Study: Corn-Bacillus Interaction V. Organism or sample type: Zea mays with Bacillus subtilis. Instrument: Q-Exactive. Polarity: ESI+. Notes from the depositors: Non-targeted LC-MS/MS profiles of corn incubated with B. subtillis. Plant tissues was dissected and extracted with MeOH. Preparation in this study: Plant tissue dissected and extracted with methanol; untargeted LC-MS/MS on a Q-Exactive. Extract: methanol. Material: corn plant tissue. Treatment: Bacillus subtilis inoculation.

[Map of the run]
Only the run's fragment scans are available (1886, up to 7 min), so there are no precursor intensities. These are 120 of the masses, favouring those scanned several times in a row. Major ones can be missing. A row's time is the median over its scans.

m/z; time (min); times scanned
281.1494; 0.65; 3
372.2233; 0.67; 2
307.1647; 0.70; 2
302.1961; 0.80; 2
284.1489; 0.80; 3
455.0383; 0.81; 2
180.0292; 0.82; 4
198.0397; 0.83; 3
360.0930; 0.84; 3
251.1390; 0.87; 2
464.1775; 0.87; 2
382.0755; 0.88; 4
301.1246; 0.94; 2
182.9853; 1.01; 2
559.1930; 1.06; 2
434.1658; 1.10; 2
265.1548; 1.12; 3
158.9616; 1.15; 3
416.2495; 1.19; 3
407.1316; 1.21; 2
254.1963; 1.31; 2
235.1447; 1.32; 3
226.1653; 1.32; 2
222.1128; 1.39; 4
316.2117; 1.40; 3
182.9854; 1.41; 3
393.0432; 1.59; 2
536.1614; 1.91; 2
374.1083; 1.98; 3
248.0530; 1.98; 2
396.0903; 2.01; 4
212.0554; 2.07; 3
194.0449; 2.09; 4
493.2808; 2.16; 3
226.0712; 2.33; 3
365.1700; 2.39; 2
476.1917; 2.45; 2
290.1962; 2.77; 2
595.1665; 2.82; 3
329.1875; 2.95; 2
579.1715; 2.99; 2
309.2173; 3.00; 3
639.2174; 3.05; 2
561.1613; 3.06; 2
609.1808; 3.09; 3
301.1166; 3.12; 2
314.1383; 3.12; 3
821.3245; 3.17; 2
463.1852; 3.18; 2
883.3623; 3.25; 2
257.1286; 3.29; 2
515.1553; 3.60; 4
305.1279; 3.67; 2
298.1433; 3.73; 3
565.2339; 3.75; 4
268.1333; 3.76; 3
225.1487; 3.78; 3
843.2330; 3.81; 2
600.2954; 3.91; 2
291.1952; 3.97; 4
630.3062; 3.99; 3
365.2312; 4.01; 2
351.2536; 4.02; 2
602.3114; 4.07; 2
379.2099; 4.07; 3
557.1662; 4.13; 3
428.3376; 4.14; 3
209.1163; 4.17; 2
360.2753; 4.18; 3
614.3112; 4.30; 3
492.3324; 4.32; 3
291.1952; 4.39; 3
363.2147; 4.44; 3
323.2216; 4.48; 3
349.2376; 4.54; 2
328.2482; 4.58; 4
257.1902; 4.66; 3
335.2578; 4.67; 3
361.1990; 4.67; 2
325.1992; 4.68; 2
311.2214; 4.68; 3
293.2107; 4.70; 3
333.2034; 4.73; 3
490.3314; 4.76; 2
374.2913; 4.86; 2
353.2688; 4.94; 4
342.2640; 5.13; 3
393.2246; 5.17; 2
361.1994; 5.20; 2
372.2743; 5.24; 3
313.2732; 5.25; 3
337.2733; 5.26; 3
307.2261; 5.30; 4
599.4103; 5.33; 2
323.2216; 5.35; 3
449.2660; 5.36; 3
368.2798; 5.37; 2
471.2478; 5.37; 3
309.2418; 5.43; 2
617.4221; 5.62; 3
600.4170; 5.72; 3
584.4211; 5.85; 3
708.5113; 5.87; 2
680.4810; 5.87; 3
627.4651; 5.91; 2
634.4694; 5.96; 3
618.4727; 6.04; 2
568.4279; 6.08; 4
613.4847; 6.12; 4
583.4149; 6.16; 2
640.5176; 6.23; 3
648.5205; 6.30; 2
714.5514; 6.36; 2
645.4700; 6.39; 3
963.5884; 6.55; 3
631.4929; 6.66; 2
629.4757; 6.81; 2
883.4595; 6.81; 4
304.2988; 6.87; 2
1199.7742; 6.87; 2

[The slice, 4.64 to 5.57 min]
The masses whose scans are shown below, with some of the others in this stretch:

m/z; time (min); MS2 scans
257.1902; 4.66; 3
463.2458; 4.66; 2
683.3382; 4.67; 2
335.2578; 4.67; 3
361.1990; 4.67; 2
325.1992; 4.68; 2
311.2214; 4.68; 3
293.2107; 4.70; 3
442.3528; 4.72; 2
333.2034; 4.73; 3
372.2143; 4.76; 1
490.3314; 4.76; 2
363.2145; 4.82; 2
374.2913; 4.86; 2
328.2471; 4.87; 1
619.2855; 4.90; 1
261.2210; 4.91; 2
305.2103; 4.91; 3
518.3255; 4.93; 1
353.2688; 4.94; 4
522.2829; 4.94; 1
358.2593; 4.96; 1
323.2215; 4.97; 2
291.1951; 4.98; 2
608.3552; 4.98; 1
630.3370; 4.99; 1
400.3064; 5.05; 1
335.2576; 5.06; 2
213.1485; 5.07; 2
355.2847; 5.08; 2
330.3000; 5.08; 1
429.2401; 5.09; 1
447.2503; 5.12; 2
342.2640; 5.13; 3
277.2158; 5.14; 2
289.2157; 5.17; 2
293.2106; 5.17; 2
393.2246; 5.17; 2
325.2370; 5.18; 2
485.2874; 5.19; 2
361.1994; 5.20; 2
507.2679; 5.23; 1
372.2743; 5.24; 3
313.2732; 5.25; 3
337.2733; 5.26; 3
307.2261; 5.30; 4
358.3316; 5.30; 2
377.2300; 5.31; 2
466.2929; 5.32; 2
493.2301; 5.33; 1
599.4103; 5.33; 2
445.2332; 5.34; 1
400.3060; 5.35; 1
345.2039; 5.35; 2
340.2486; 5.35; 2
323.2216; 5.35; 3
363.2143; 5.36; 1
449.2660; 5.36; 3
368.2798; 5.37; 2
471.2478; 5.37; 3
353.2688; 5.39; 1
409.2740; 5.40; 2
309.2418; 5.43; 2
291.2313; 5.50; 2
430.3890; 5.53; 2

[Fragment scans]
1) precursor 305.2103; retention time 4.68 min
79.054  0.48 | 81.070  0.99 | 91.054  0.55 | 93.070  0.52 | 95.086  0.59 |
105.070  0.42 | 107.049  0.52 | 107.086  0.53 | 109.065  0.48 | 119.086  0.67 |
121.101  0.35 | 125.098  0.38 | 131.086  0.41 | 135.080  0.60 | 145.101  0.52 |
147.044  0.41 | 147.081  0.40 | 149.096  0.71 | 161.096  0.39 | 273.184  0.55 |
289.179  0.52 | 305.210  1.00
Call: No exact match. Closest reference: FA 18:3;O2 ([M+H-H2O]+ 293.2111), shifted by +12.0000 (+C). 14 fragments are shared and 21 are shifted. That gives C19H29O3+. The link is tentative.
Peak assignments: 305.210 C19H29O3+ (precursor); 161.096 C11H13O+; 149.096 C10H13O+; 147.081 C10H11O+; 145.101 C11H13+; 135.080 C9H11O+; 131.086 C10H11+; 119.086 C9H11+; 109.065 C7H9O+; 107.086 C8H11+; 107.049 C7H7O+; 105.070 C8H9+; 95.086 C7H11+; 93.070 C7H9+; 91.054 C7H7+; 81.070 C6H9+; 79.054 C6H7+

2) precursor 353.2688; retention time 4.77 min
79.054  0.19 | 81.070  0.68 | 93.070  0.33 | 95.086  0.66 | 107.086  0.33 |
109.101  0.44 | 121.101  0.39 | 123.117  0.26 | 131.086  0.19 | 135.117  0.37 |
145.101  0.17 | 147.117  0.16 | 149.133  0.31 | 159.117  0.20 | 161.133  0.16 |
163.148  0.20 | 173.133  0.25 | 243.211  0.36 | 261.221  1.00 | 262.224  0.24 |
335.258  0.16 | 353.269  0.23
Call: Composition C21H37O4+; not identified further. Class: Fatty Acyls.
Peak assignments: 353.269 C21H37O4+ (precursor); 335.258 C21H35O3+; 261.221 C18H29O+; 243.211 C18H27+; 173.133 C13H17+; 163.148 C12H19+; 161.133 C12H17+; 159.117 C12H15+; 149.133 C11H17+; 147.117 C11H15+; 145.101 C11H13+; 135.117 C10H15+; 131.086 C10H11+; 123.117 C9H15+; 109.101 C8H13+; 107.086 C8H11+; 95.086 C7H11+; 93.070 C7H9+; 81.070 C6H9+; 79.054 C6H7+

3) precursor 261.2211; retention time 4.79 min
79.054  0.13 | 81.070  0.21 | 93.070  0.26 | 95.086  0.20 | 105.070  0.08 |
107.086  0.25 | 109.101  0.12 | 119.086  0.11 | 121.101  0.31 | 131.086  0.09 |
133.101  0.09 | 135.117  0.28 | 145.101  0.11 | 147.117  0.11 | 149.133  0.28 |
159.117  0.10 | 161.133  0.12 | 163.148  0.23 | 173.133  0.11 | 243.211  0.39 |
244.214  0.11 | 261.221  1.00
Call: Composition C18H29O+; not identified further. Class: Fatty Acyls.
Peak assignments: 261.221 C18H29O+ (precursor); 243.211 C18H27+; 173.133 C13H17+; 163.148 C12H19+; 161.133 C12H17+; 159.117 C12H15+; 149.133 C11H17+; 147.117 C11H15+; 145.101 C11H13+; 135.117 C10H15+; 133.101 C10H13+; 131.086 C10H11+; 119.086 C9H11+; 109.101 C8H13+; 107.086 C8H11+; 105.070 C8H9+; 95.086 C7H11+; 93.070 C7H9+; 81.070 C6H9+; 79.054 C6H7+

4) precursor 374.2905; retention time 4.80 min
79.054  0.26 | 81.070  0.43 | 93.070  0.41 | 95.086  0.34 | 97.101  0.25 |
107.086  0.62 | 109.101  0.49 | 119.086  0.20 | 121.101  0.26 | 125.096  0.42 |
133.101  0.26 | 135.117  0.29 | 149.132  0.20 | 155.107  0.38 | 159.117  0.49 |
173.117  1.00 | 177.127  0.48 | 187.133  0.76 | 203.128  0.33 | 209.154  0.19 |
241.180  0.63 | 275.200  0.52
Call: Ion C20H40NO5+, likely [M+NH4]+ of C20H36O5; structure open.
Peak assignments: 275.200 C18H27O2+; 241.180 C14H25O3+; 203.128 C10H19O4+; 187.133 C10H19O3+; 177.127 C12H17O+; 173.117 C9H17O3+; 159.117 C12H15+; 155.107 C9H15O2+; 149.132 C11H17+; 135.117 C10H15+; 133.101 C10H13+; 125.096 C8H13O+; 119.086 C9H11+; 109.101 C8H13+; 107.086 C8H11+; 97.101 C7H13+; 95.086 C7H11+; 93.070 C7H9+; 81.070 C6H9+; 79.054 C6H7+

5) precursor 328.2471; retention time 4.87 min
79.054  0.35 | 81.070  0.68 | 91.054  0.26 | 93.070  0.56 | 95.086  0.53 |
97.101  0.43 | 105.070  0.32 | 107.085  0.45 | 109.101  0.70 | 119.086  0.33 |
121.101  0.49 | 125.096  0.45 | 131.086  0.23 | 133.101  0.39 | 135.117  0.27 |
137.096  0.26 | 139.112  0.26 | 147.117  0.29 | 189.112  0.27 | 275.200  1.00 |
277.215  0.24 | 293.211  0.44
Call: Ion C18H34NO4+, likely [M+NH4]+ of C18H30O4; structure open.
Peak assignments: 293.211 C18H29O3+; 275.200 C18H27O2+; 189.112 C9H17O4+; 147.117 C11H15+; 139.112 C9H15O+; 137.096 C9H13O+; 135.117 C10H15+; 133.101 C10H13+; 131.086 C10H11+; 125.096 C8H13O+; 119.086 C9H11+; 109.101 C8H13+; 107.085 C8H11+; 105.070 C8H9+; 97.101 C7H13+; 95.086 C7H11+; 93.070 C7H9+; 91.054 C7H7+; 81.070 C6H9+; 79.054 C6H7+

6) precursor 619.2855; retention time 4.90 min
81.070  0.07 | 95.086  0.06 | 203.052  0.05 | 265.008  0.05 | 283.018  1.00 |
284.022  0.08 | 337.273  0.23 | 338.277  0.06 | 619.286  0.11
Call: [M+Na]+ of LPI 18:2, C27H49O12P.
Peak assignments: 619.286 C27H49NaO12P+ (precursor); 283.018 C6H13NaO9P+; 265.008 C6H11NaO8P+; 203.052 C6H12NaO6+; 95.086 C7H11+; 81.070 C6H9+

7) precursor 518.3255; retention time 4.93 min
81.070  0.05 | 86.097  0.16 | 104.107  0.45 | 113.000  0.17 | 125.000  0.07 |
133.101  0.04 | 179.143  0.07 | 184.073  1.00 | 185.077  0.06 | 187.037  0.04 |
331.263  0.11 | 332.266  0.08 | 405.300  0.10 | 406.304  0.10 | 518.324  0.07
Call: Fragments are those of a lysophosphatidylcholine. Mass fits LPC 18:3, C26H48NO7P, as [M+H]+.
Peak assignments: 518.324 C26H49NO7P+ (precursor); 405.300 C25H41O4+; 331.263 C22H35O2+; 187.037 C4H12O6P+; 184.073 C5H15NO4P+; 179.143 C12H19O+; 133.101 C10H13+; 125.000 C2H6O4P+; 113.000 CH6O4P+; 104.107 C5H14NO+; 86.097 C5H12N+; 81.070 C6H9+

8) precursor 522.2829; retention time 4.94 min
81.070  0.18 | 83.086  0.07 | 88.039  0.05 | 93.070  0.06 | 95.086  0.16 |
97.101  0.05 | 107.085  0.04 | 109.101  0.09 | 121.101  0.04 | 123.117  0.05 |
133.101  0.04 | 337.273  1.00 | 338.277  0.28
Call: Composition C24H45NO9P+; not identified further. Class: Glycerophospholipids.
Peak assignments: 337.273 C21H37O3+; 133.101 C10H13+; 123.117 C9H15+; 109.101 C8H13+; 107.085 C8H11+; 97.101 C7H13+; 95.086 C7H11+; 93.070 C7H9+; 88.039 C3H6NO2+; 83.086 C6H11+; 81.070 C6H9+

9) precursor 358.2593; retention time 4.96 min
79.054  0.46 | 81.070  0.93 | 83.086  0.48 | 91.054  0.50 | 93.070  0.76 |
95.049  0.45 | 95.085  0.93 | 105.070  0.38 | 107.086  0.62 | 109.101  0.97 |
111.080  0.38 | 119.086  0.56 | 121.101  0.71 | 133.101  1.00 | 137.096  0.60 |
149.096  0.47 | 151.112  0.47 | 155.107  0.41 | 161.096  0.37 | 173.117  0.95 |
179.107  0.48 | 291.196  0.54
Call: Ion C19H36NO5+, likely [M+NH4]+ of C19H32O5; structure open.
Peak assignments: 291.196 C18H27O3+; 179.107 C11H15O2+; 173.117 C9H17O3+; 161.096 C11H13O+; 155.107 C9H15O2+; 151.112 C10H15O+; 149.096 C10H13O+; 137.096 C9H13O+; 133.101 C10H13+; 119.086 C9H11+; 111.080 C7H11O+; 109.101 C8H13+; 107.086 C8H11+; 105.070 C8H9+; 95.085 C7H11+; 95.049 C6H7O+; 93.070 C7H9+; 91.054 C7H7+; 83.086 C6H11+; 81.070 C6H9+; 79.054 C6H7+

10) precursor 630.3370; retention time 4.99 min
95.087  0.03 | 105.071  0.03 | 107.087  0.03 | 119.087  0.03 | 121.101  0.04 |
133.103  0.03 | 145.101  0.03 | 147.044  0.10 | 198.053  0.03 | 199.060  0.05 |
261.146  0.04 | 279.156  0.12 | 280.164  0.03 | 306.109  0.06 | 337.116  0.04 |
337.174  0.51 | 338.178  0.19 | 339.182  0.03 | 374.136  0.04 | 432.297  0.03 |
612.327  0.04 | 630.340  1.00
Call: Formula C32H42F3N7O3 ([M+H]+), rings plus double bonds: 14. No structure assigned.
Peak assignments: 630.340 C32H43F3N7O3+ (precursor); 612.327 C32H41F3N7O2+; 432.297 C23H38N5O3+; 147.044 C9H7O2+; 145.101 C11H13+; 133.103 C7H14FO+; 119.087 C6H12FO+; 107.087 C5H12FO+; 105.071 C5H10FO+; 95.087 C7H11+

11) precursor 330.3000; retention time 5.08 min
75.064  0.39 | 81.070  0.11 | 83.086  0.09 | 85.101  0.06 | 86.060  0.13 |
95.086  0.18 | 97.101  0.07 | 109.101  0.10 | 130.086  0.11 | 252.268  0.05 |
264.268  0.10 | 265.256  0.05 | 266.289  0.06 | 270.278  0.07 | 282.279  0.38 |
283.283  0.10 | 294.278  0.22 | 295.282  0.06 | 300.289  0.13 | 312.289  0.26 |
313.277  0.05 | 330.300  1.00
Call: Composition C19H40NO3+; not identified further.
Peak assignments: 330.300 C19H40NO3+ (precursor); 312.289 C19H38NO2+; 300.289 C18H38NO2+; 294.278 C19H36NO+; 282.279 C18H36NO+; 270.278 C17H36NO+; 264.268 C18H34N+; 252.268 C17H34N+; 130.086 C6H12NO2+; 109.101 C8H13+; 97.101 C7H13+; 95.086 C7H11+; 86.060 C4H8NO+; 85.101 C6H13+; 83.086 C6H11+; 81.070 C6H9+

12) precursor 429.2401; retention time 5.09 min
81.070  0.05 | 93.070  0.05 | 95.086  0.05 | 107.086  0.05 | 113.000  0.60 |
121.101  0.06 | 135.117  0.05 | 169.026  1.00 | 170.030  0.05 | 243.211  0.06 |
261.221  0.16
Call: Ranked ion formulas (unconfirmed): C22H38O6P+, score 0.80; C27H34NaO3+, score 0.09. Top candidate: [M+H]+ of C22H37O6P. Assuming C22H38O6P+: fragment formulas: 261.221 C18H29O+, 243.211 C18H27+, 169.026 C4H10O5P+, 135.117 C10H15+, 113.000 CH6O4P+, 107.086 C8H11+, 95.086 C7H11+, 93.070 C7H9+, 81.070 C6H9+.

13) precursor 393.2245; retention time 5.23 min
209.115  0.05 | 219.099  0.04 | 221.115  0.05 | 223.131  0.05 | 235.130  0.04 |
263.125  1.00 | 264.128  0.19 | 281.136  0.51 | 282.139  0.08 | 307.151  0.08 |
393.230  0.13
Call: Ion C20H34NaO6+, likely [M+Na]+ of C20H34O6; structure open. A better scan would help confirm this.
Peak assignments: 307.151 C15H24NaO5+; 281.136 C13H22NaO5+; 263.125 C13H20NaO4+; 235.130 C12H20NaO3+; 223.131 C11H20NaO3+; 221.115 C11H18NaO3+; 219.099 C11H16NaO3+; 209.115 C10H18NaO3+

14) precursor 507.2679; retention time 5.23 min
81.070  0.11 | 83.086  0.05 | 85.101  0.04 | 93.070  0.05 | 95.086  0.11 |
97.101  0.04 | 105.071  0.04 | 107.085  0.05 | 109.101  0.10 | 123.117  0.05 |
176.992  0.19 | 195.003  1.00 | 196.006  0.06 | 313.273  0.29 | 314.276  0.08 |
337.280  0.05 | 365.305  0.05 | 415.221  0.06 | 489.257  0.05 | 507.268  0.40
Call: Probably LPG 16:0, C22H45O9P, as [M+Na]+.
Peak assignments: 507.268 C22H45NaO9P+ (precursor); 489.257 C22H43NaO8P+; 415.221 C19H37NaO6P+; 313.273 C19H37O3+; 195.003 C3H9NaO6P+; 176.992 C3H7NaO5P+; 123.117 C9H15+; 109.101 C8H13+; 107.085 C8H11+; 97.101 C7H13+; 95.086 C7H11+; 93.070 C7H9+; 85.101 C6H13+; 83.086 C6H11+; 81.070 C6H9+

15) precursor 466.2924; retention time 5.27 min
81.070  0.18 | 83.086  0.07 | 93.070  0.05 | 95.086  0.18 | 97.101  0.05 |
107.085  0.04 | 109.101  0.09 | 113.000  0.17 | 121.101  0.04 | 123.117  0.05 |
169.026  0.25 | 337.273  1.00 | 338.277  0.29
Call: [M+NH4]+ of C22H41O7P; a weak lead is CCCCCC=CCC=CCCCCCCCC(=O)OCC(O)COP(=O)(O)OC or something close to it. Class: Glycerophospholipids.
Peak assignments: 337.273 C21H37O3+; 169.026 C4H10O5P+; 123.117 C9H15+; 113.000 CH6O4P+; 109.101 C8H13+; 107.085 C8H11+; 97.101 C7H13+; 95.086 C7H11+; 93.070 C7H9+; 83.086 C6H11+; 81.070 C6H9+

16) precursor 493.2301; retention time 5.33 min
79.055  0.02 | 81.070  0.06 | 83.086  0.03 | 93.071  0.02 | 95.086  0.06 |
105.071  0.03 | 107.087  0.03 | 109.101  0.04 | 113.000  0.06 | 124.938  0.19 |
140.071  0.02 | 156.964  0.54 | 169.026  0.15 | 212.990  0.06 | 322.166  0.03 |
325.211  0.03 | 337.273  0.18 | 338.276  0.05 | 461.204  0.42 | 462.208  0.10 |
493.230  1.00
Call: Appears at about the same time as scan 15, and the two masses fit one molecule, C22H41O7P, as [M+NH4]+ there and [M+2Na-H]+ here. Going by this scan only: Neutral losses: CH4O to 461.204. By mass alone: 109.101 C8H13+, 95.086 C7H11+, 83.086 C6H11+, 81.070 C6H9+.

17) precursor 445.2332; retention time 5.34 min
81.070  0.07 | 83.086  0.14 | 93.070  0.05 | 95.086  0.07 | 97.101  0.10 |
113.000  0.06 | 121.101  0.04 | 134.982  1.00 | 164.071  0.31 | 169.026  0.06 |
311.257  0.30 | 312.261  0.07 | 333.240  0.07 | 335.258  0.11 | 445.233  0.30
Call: Ion C20H39NaO7P+, likely [M+Na]+ of C20H39O7P; structure open.
Possible structures for C20H39O7P [M+Na]+ (probability): 0.12 CCCCCCC=CCCCCCCCC(=O)OCC(O)COP(=O)(O)OC (in silico); 0.88 other
Peak assignments: 445.233 C20H39NaO7P+ (precursor); 333.240 C19H34NaO3+; 134.982 CH5NaO4P+; 97.101 C7H13+; 95.086 C7H11+; 93.070 C7H9+; 83.086 C6H11+; 81.070 C6H9+

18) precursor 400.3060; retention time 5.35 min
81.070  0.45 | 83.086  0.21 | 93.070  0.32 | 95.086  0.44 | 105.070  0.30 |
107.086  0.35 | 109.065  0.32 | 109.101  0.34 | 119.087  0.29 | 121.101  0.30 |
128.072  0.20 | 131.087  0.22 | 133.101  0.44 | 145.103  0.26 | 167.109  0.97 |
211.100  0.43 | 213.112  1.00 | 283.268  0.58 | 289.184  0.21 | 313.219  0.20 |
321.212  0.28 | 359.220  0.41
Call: Ion formula probably C22H42NO5+. Another ion of the same compound would help confirm this.

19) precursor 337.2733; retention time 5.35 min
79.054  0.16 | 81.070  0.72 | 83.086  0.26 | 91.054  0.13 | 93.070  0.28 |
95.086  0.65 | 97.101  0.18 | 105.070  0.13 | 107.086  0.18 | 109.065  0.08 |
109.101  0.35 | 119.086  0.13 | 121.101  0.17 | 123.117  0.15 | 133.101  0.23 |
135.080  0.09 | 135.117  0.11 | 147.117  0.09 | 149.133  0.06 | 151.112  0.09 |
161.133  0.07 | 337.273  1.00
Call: Tentatively the lipid MG 18:2 (C21H38O4, [M+H-H2O]+).
Peak assignments: 337.273 C21H37O3+ (precursor); 161.133 C12H17+; 151.112 C10H15O+; 149.133 C11H17+; 147.117 C11H15+; 135.117 C10H15+; 135.080 C9H11O+; 133.101 C10H13+; 123.117 C9H15+; 119.086 C9H11+; 109.101 C8H13+; 109.065 C7H9O+; 107.086 C8H11+; 105.070 C8H9+; 97.101 C7H13+; 95.086 C7H11+; 93.070 C7H9+; 91.054 C7H7+; 83.086 C6H11+; 81.070 C6H9+; 79.054 C6H7+

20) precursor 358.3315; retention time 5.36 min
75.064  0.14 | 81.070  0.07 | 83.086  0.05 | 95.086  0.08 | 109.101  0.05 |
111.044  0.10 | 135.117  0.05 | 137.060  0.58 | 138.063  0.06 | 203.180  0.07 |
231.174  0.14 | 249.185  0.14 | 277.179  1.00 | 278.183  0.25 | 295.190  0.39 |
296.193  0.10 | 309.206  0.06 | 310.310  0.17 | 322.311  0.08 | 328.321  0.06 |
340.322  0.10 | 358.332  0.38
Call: Ion formula probably C21H44NO3+. A better scan would help confirm this. Some main peaks are unassigned, so the spectrum may be mixed.

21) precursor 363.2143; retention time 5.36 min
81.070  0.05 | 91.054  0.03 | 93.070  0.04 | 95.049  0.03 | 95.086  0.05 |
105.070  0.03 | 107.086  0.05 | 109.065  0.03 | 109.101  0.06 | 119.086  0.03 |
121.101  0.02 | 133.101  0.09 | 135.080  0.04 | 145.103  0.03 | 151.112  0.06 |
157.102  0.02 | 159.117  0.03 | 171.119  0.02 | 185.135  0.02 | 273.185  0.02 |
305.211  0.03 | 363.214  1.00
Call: By mass alone: 159.117 C12H15+, 157.102 C12H13+, 151.112 C10H15O+, 133.101 C10H13+, 119.086 C9H11+, 109.101 C8H13+, 109.065 C7H9O+, 107.086 C8H11+, 105.070 C8H9+, 95.086 C7H11+, 95.049 C6H7O+, 93.070 C7H9+, 91.054 C7H7+, 81.070 C6H9+. Often a marker: 91.054 (benzyl or tropylium); isomers are possible. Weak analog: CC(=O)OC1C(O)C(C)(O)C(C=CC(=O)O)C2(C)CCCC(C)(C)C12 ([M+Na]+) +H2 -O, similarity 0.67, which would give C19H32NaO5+.

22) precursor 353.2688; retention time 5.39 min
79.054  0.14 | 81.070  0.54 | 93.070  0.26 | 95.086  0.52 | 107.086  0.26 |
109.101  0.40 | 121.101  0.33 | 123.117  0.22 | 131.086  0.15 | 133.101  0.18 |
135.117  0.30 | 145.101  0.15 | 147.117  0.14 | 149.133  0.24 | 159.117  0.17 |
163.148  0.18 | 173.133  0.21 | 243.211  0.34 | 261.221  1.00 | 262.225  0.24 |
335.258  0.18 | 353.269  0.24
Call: Tentatively the lipid MG 18:3 (C21H36O4, [M+H]+).
Peak assignments: 353.269 C21H37O4+ (precursor); 335.258 C21H35O3+; 261.221 C18H29O+; 243.211 C18H27+; 173.133 C13H17+; 163.148 C12H19+; 159.117 C12H15+; 149.133 C11H17+; 147.117 C11H15+; 145.101 C11H13+; 135.117 C10H15+; 133.101 C10H13+; 131.086 C10H11+; 123.117 C9H15+; 109.101 C8H13+; 107.086 C8H11+; 95.086 C7H11+; 93.070 C7H9+; 81.070 C6H9+; 79.054 C6H7+

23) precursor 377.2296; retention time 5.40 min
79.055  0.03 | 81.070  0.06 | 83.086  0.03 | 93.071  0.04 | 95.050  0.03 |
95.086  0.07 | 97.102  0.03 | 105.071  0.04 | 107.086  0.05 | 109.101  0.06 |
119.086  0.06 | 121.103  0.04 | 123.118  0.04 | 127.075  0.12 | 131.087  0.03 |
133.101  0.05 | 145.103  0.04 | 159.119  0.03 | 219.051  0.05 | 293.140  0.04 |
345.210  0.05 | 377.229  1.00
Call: Ion formula probably C20H34NaO5+.

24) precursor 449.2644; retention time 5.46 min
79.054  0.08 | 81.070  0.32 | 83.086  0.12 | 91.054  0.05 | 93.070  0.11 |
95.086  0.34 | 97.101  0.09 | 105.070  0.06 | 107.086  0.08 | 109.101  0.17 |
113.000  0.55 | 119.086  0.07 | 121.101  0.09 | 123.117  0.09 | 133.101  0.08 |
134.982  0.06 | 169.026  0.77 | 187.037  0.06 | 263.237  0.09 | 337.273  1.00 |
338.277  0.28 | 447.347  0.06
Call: Elutes with scan 15, and the two masses fit one molecule, C22H41O7P, as [M+NH4]+ there and [M+H]+ here. The ion is then C22H42O7P+.
Possible structures for C22H41O7P [M+H]+ (probability): 0.44 CCCCCC=CCC=CCCCCCCCC(=O)OCC(O)COP(=O)(O)OC; 0.05 CCCCCC=CCC=CCCCCCCCC(=O)OC(CO)COP(=O)(O)OC (in silico); 0.51 other
Peak assignments: 337.273 C21H37O3+; 263.237 C18H31O+; 187.037 C4H12O6P+; 169.026 C4H10O5P+; 133.101 C10H13+; 123.117 C9H15+; 119.086 C9H11+; 113.000 CH6O4P+; 109.101 C8H13+; 107.086 C8H11+; 105.070 C8H9+; 97.101 C7H13+; 95.086 C7H11+; 93.070 C7H9+; 91.054 C7H7+; 83.086 C6H11+; 81.070 C6H9+; 79.054 C6H7+

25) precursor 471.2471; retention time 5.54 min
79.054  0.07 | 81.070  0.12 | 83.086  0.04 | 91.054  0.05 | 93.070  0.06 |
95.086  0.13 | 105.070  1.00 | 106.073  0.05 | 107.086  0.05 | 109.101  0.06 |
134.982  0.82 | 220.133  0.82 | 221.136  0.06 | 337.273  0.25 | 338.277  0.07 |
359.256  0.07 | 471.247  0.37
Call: This mass peaks at the same time as that of scan 15, and the two masses fit one molecule, C22H41O7P, as [M+NH4]+ there and [M+Na]+ here. [M+Na]+ of C22H41O7P; a weak lead is CCCCCC=CCC=CCCCCCCCC(=O)OCC(O)COP(=O)(O)OC or something close to it. Class: Glycerophospholipids. A better scan would help confirm this.
Possible structures for C22H41O7P [M+Na]+ (probability): 0.35 CCCCCC=CCC=CCCCCCCCC(=O)OCC(O)COP(=O)(O)OC; 0.05 CCCCCC=CCC=CCCCCCCCC(=O)OC(CO)COP(=O)(O)OC (in silico); 0.60 other
Peak assignments: 471.247 C22H41NaO7P+ (precursor); 359.256 C21H36NaO3+; 337.273 C21H37O3+; 134.982 CH5NaO4P+; 109.101 C8H13+; 107.086 C8H11+; 105.070 C8H9+; 95.086 C7H11+; 93.070 C7H9+; 91.054 C7H7+; 83.086 C6H11+; 81.070 C6H9+; 79.054 C6H7+

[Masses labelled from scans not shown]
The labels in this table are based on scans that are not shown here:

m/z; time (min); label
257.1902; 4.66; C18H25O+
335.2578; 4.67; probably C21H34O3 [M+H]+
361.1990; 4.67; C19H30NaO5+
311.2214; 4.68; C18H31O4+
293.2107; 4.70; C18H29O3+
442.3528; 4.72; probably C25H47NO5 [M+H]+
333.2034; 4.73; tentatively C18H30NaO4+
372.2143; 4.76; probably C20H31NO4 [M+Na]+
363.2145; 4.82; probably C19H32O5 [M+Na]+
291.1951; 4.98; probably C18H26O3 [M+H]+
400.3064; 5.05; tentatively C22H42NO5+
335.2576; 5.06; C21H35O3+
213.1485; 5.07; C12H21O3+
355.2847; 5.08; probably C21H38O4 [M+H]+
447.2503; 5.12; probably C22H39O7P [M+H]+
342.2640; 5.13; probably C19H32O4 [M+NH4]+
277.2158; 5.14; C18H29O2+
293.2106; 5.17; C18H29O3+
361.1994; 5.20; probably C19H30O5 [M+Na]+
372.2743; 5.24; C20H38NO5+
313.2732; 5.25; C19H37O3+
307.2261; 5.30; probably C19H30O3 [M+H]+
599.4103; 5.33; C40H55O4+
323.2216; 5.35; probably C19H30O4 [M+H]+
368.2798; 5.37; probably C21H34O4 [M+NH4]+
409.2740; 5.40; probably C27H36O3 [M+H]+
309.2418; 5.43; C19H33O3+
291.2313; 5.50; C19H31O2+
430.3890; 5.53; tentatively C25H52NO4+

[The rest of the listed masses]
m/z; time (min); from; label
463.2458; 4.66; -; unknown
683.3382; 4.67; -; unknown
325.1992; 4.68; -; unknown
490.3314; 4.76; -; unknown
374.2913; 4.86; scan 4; probably C20H36O5 [M+NH4]+
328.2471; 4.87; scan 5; probably C18H30O4 [M+NH4]+
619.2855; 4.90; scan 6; LPI 18:2, C27H49O12P [M+Na]+
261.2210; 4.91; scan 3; C18H29O+
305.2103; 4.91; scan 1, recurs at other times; C19H29O3+ (perhaps background, or a peak's tail)
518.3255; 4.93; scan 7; LPC 18:3, C26H48NO7P [M+H]+
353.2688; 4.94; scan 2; C21H37O4+
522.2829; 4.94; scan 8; C24H45NO9P+
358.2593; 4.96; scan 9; probably C19H32O5 [M+NH4]+
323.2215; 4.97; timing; probably [M+H-H2O]+ of the molecule that gives 358.2593 (C19H32O5)
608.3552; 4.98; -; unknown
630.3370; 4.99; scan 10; probably C32H42F3N7O3 [M+H]+
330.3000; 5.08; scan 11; C19H40NO3+
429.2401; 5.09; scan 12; unknown
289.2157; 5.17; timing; probably [M+H-2H2O]+ of the molecule that gives 342.2640 (C19H32O4)
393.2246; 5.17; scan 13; probably C20H34O6 [M+Na]+
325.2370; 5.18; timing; probably [M+H]+ of the molecule that gives 342.2640 (C19H32O4)
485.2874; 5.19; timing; probably [M+H]+ of the molecule that gives 507.2679 (likely LPG 16:0)
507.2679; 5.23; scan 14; likely LPG 16:0, C22H45O9P [M+Na]+
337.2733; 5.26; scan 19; tentatively MG 18:2, C21H38O4 [M+H-H2O]+
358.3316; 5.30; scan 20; tentatively C21H44NO3+ (the spectrum may be mixed)
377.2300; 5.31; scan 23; tentatively C20H34NaO5+
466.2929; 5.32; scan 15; tentatively CCCCCC=CCC=CCCCCCCCC(=O)OCC(O)COP(=O)(O)OC or an isomer, C22H41O7P [M+NH4]+
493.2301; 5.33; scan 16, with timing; probably [M+2Na-H]+ of the molecule that gives 466.2929 (tentatively CCCCCC=CCC=CCCCCCCCC(=O)OCC(O)COP(=O)(O)OC or an isomer)
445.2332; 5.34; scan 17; probably C20H39O7P [M+Na]+
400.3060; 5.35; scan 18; tentatively C22H42NO5+
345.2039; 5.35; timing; probably [M+Na]+ of the molecule that gives 323.2216 (C19H30O4)
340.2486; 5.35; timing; probably [M+NH4]+ of the molecule that gives 323.2216 (C19H30O4)
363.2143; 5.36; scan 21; unknown
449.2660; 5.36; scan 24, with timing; probably [M+H]+ of the molecule that gives 466.2929 (tentatively CCCCCC=CCC=CCCCCCCCC(=O)OCC(O)COP(=O)(O)OC or an isomer)
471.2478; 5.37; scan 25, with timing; probably [M+Na]+ of the molecule that gives 466.2929 (tentatively CCCCCC=CCC=CCCCCCCCC(=O)OCC(O)COP(=O)(O)OC or an isomer)
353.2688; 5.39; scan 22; tentatively MG 18:3, C21H36O4 [M+H]+

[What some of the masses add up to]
- At 4.96 min, 2 masses probably come from one molecule, C19H32O5: 358.2593 [M+NH4]+ and 323.2215 [M+H-H2O]+.
- At 5.13 min, 3 masses probably come from one molecule, C19H32O4: 342.2640 [M+NH4]+, 325.2370 [M+H]+ and 289.2157 [M+H-2H2O]+.
- At 5.23 min, 2 masses probably come from one molecule, likely LPG 16:0 (C22H45O9P): 507.2679 [M+Na]+ and 485.2874 [M+H]+.
- At 5.32 min, 4 masses probably come from one molecule, tentatively CCCCCC=CCC=CCCCCCCCC(=O)OCC(O)COP(=O)(O)OC or an isomer (C22H41O7P): 466.2929 [M+NH4]+, 449.2660 [M+H]+, 471.2478 [M+Na]+ and 493.2301 [M+2Na-H]+.
- At 5.35 min, 3 masses probably come from one molecule, C19H30O4: 323.2216 [M+H]+, 345.2039 [M+Na]+ and 340.2486 [M+NH4]+.